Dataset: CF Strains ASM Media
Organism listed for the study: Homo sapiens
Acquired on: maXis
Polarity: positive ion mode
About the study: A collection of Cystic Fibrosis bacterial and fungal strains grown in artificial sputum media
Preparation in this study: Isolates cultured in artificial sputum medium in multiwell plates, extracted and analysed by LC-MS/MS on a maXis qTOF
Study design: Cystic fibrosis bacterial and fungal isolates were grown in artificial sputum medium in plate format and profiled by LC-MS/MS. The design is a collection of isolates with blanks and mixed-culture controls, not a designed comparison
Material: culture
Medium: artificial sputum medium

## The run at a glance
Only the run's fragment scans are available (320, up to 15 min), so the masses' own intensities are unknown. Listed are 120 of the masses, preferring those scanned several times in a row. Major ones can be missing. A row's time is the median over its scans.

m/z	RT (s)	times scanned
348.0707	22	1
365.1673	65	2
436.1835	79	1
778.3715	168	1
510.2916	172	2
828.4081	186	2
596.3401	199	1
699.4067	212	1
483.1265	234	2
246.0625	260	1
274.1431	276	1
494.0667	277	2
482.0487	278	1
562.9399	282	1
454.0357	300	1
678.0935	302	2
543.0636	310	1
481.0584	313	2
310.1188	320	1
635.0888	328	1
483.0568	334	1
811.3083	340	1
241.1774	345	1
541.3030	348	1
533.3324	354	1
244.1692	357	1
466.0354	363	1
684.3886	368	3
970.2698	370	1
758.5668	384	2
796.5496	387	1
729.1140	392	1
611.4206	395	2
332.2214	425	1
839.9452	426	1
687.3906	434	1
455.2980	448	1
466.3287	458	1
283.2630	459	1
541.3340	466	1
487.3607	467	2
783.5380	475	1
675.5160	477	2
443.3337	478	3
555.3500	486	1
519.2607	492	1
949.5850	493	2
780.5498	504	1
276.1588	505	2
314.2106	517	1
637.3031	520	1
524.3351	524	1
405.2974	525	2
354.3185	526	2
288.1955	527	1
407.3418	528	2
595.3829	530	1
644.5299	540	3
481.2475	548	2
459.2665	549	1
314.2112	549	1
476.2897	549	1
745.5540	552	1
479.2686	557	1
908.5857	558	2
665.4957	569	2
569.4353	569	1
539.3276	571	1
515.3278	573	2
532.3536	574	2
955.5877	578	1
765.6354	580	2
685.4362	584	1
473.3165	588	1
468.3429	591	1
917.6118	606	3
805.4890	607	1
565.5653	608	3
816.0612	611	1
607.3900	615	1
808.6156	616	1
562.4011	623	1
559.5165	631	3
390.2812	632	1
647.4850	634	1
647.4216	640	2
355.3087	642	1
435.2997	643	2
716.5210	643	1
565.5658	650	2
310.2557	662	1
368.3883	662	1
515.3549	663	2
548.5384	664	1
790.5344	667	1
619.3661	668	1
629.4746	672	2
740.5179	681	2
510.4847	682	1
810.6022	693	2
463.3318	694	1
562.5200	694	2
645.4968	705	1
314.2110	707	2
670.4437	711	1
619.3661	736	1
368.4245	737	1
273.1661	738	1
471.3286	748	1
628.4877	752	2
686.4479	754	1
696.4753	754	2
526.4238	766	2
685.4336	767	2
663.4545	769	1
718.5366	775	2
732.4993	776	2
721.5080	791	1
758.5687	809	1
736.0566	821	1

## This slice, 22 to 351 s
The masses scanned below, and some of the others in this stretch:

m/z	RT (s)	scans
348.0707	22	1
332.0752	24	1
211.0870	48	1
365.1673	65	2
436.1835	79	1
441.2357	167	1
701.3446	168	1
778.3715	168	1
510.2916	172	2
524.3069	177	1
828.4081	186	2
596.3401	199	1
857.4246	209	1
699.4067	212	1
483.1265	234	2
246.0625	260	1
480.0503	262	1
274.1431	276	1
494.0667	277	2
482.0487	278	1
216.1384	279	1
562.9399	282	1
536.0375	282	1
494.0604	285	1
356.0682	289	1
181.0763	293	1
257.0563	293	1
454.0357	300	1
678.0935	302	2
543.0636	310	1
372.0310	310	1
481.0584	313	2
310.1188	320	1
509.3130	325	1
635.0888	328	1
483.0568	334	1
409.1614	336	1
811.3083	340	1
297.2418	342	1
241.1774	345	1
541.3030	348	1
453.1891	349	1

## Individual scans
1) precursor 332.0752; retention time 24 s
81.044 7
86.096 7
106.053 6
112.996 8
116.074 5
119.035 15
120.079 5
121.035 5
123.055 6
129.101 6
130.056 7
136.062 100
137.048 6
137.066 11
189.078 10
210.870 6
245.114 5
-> [M+H]+ of C10H14N5O6P; best candidate, uncertain: Deoxyadenosine monophosphate, Nc1ncnc2c1ncn2C1CC(O)C(COP(=O)(O)O)O1. Class: Purine nucleotides.
Annotated peaks:
  m/z 129.101 C6H13N2O+
  m/z 123.055 C6H7N2O+
  m/z 86.096 C5H12N+
  m/z 81.044 C4H5N2+
Candidates for C10H14N5O6P [M+H]+, with the chance of each:
  Deoxyadenosine monophosphate, Nc1ncnc2c1ncn2C1CC(O)C(COP(=O)(O)O)O1 (0.50)
  Nc1ncnc2c1ncn2C1CC(OP(=O)(O)O)C(CO)O1 (0.06)
  something else (0.44)

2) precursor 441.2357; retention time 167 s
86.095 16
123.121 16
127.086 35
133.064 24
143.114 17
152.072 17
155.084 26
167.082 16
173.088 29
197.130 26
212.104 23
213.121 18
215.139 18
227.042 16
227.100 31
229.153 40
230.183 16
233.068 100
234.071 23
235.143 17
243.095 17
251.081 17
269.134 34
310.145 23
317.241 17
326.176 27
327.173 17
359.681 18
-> Best ion formula, uncertain: C20H33N4O7+. This spectrum alone may not be enough to confirm it.
Annotated peaks:
  m/z 327.173 C19H23N2O3+
  m/z 310.145 C19H20NO3+
  m/z 269.134 C9H21N2O7+
  m/z 243.095 C5H15N4O7+
  m/z 235.143 C13H19N2O2+
  m/z 227.042 C7H7N4O5+
  m/z 215.139 C10H19N2O3+
  m/z 212.104 C9H14N3O3+
  m/z 197.130 C10H17N2O2+
  m/z 167.082 C8H11N2O2+
  m/z 152.072 C8H10NO2+
  m/z 127.086 C6H11N2O+

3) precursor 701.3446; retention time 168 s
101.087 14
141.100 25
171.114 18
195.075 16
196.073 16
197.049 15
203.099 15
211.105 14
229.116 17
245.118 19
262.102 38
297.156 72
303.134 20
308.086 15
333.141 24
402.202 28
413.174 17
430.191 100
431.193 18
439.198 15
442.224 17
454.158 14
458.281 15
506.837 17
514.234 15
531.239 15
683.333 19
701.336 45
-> Mass differences fit H2O to 683.333. No formula scored well. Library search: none.

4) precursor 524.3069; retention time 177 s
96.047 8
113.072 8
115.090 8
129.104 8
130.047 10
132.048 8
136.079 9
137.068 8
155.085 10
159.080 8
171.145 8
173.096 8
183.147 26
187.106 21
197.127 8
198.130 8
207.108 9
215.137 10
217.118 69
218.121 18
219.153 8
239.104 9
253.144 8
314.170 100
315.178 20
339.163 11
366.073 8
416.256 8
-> Fragments with one fitting formula: 155.085 C12H11+, 113.072 C5H9N2O+. No formula scored well. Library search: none.

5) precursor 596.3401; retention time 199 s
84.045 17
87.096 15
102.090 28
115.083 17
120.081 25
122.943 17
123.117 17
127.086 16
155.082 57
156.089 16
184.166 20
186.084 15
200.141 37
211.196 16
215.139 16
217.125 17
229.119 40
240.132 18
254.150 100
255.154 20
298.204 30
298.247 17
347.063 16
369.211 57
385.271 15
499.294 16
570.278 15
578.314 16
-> Fragments with one fitting formula: 123.117 C9H15+, 120.081 C8H10N+, 84.045 C4H6NO+. No formula scored well. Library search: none.

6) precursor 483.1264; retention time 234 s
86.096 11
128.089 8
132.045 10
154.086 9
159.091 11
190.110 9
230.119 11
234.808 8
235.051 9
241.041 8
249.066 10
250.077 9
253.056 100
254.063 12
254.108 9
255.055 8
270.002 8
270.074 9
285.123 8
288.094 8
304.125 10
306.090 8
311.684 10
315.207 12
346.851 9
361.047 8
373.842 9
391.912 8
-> Fragments with one fitting formula: 86.096 C5H12N+. Tentative formulas, best first: C20H23N2O12+, score 0.10. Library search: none.

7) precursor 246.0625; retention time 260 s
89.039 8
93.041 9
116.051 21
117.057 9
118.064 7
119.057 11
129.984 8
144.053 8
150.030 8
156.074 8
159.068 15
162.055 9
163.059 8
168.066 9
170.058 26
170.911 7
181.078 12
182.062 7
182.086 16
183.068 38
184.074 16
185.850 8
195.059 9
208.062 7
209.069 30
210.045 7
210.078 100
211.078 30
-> Best ion formula, uncertain: C13H9N3NaO+. This ion alone may not settle the call. Some main peaks are unassigned, so the spectrum may be mixed.

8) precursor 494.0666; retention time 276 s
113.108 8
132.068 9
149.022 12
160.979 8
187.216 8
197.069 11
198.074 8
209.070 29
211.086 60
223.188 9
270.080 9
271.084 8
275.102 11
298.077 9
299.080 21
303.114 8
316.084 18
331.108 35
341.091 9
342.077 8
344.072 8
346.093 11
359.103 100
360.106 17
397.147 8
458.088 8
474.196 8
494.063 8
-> Fragments with one fitting formula: 113.108 C6H13N2+. No formula scored well. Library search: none.

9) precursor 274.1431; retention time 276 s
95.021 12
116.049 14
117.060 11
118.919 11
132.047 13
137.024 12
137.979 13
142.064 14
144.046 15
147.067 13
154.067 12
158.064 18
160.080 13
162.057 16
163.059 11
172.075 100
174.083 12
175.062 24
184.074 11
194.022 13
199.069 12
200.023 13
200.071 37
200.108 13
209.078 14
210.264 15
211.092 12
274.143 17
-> Likely formula C16H19NO3 ([M+H]+, ion C16H20NO3+).
Annotated peaks:
  m/z 274.143 precursor
  m/z 200.108 C13H14NO+
  m/z 200.071 C12H10NO2+
  m/z 172.075 C11H10NO+
  m/z 154.067 C11H8N+
  m/z 142.064 C10H8N+
  m/z 137.024 C7H5O3+
  m/z 116.049 C8H6N+

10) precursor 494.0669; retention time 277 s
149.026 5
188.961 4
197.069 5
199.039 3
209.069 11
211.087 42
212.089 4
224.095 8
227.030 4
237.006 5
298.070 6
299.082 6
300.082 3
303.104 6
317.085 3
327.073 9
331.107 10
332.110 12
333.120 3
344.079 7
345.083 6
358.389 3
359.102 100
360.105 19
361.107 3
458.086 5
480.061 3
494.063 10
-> [M+Na]+ of C23H19Cl2N3O4; best candidate, uncertain: Nc1cc(COc2c(Cl)cc(CC(N)C(=O)O)cc2Cl)c2oc(-c3ccccc3)nc2c1. A better scan would help confirm this.
Annotated peaks:
  m/z 494.063 precursor
  m/z 458.086 C23H18ClN3NaO4+
  m/z 303.104 C20H15O3+
  m/z 298.070 C14H14ClN3NaO+
  m/z 224.095 C11H15ClN3+
Candidates for C23H19Cl2N3O4 [M+Na]+, with the chance of each:
  Nc1cc(COc2c(Cl)cc(CC(N)C(=O)O)cc2Cl)c2oc(-c3ccccc3)nc2c1 (0.50)
  something else (0.50)

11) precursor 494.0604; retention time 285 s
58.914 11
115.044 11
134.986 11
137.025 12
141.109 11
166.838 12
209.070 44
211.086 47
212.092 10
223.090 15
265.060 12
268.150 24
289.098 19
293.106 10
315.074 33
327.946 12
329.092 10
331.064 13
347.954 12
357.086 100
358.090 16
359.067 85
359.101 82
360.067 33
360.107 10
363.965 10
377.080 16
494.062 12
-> Best ion formula, uncertain: C23H19Cl2N3NaO4+. A better scan would help confirm this.
Annotated peaks:
  m/z 494.062 precursor
  m/z 347.954 C12H5Cl2N3NaO4+
  m/z 223.090 C13H16ClO+

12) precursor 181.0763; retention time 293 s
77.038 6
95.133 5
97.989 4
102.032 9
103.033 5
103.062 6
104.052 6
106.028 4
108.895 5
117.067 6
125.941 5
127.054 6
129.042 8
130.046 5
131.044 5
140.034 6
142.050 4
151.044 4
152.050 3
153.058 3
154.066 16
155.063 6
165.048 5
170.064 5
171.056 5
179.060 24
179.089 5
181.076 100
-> Likely formula C12H8N2 ([M+H]+, ion C12H9N2+).

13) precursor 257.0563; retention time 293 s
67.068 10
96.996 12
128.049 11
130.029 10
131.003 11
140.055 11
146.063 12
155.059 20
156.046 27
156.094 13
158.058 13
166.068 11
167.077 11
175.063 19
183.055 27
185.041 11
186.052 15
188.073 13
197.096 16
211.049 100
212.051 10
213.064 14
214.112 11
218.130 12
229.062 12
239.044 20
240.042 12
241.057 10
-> Best ion formula, uncertain: C13H9N2O4+.

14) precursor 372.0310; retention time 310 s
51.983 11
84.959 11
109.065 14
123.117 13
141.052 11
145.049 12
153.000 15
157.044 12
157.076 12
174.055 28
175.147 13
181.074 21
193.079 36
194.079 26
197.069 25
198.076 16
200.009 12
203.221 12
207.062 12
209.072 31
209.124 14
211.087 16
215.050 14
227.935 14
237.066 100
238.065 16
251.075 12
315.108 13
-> Fragments with one fitting formula: 123.117 C9H15+. Tentative formulas, best first: C15H15ClNO6S+, score 0.10. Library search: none.

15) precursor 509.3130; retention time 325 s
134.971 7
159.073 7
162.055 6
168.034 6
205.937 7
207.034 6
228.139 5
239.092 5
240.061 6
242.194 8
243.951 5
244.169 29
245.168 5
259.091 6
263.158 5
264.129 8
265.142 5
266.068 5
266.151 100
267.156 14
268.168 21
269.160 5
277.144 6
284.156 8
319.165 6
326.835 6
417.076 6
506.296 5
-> Best ion formula, uncertain: C32H42N2NaO2+. A better scan would help confirm this.
Annotated peaks:
  m/z 319.165 C20H24NaO2+
  m/z 266.151 C16H21NNaO+
  m/z 228.139 C15H18NO+
  m/z 162.055 C9H8NO2+

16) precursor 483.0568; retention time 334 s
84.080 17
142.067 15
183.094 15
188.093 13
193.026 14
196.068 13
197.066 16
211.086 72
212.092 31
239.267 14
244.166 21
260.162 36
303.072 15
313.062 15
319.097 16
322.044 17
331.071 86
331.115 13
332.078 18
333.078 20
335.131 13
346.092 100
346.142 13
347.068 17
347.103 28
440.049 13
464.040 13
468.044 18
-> Mass differences fit HNCO to 440.049. Fragments with one fitting formula: 84.080 C5H10N+. No formula scored well. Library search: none.

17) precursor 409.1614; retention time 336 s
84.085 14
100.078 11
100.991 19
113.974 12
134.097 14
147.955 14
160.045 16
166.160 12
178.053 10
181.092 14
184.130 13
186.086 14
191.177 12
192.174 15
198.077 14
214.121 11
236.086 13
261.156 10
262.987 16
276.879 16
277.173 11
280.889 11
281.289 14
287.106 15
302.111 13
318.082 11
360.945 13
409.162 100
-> Best ion formula, uncertain: C22H26NaO6+. A better scan would help confirm this. Some main peaks are unassigned, so the spectrum may be mixed.

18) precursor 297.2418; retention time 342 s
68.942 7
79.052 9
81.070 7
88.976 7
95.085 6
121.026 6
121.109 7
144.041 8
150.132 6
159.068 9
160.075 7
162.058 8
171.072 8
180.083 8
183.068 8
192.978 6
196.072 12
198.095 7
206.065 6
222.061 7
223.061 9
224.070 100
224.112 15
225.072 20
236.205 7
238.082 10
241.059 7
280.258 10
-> Best ion formula, uncertain: C18H33O3+. This spectrum alone may not be enough to confirm it. Some main peaks are unassigned, so the spectrum may be mixed.

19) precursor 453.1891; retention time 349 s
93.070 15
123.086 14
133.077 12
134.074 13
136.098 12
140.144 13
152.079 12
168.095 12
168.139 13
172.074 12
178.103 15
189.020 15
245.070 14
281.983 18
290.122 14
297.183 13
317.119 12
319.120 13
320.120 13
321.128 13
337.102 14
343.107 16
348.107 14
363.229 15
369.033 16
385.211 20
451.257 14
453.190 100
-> Best ion formula, uncertain: C24H30NaO7+. This ion alone may not settle the call. Some main peaks are unassigned, so the spectrum may be mixed.

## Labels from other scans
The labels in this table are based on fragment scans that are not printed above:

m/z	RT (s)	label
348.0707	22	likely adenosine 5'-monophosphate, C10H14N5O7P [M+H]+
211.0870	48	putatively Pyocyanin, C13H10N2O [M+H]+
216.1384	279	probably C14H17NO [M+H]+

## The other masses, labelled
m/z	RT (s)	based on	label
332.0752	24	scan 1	tentatively Deoxyadenosine monophosphate, C10H14N5O6P [M+H]+
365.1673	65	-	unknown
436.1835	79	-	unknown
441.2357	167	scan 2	tentatively C20H33N4O7+
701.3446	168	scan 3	unknown
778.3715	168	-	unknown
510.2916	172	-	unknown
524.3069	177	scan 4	unknown
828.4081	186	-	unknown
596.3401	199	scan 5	unknown
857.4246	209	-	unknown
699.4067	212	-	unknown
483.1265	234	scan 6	unknown
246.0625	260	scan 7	tentatively C13H9N3NaO+ (the spectrum may be mixed)
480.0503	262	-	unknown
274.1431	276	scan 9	probably C16H19NO3 [M+H]+
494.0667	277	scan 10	tentatively Nc1cc(COc2c(Cl)cc(CC(N)C(=O)O)cc2Cl)c2oc(-c3ccccc3)nc2c1, C23H19Cl2N3O4 [M+Na]+
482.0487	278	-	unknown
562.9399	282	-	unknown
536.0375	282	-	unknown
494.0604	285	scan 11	tentatively C23H19Cl2N3NaO4+
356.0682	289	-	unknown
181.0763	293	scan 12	probably C12H8N2 [M+H]+
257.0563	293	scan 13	tentatively C13H9N2O4+
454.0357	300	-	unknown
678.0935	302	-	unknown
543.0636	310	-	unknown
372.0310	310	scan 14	unknown
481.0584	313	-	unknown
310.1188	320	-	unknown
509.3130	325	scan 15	tentatively C32H42N2NaO2+
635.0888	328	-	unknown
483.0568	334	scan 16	unknown
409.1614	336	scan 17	tentatively C22H26NaO6+ (the spectrum may be mixed)
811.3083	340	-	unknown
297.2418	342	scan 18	tentatively C18H33O3+ (the spectrum may be mixed)
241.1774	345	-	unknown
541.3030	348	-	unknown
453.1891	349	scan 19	tentatively C24H30NaO7+ (the spectrum may be mixed)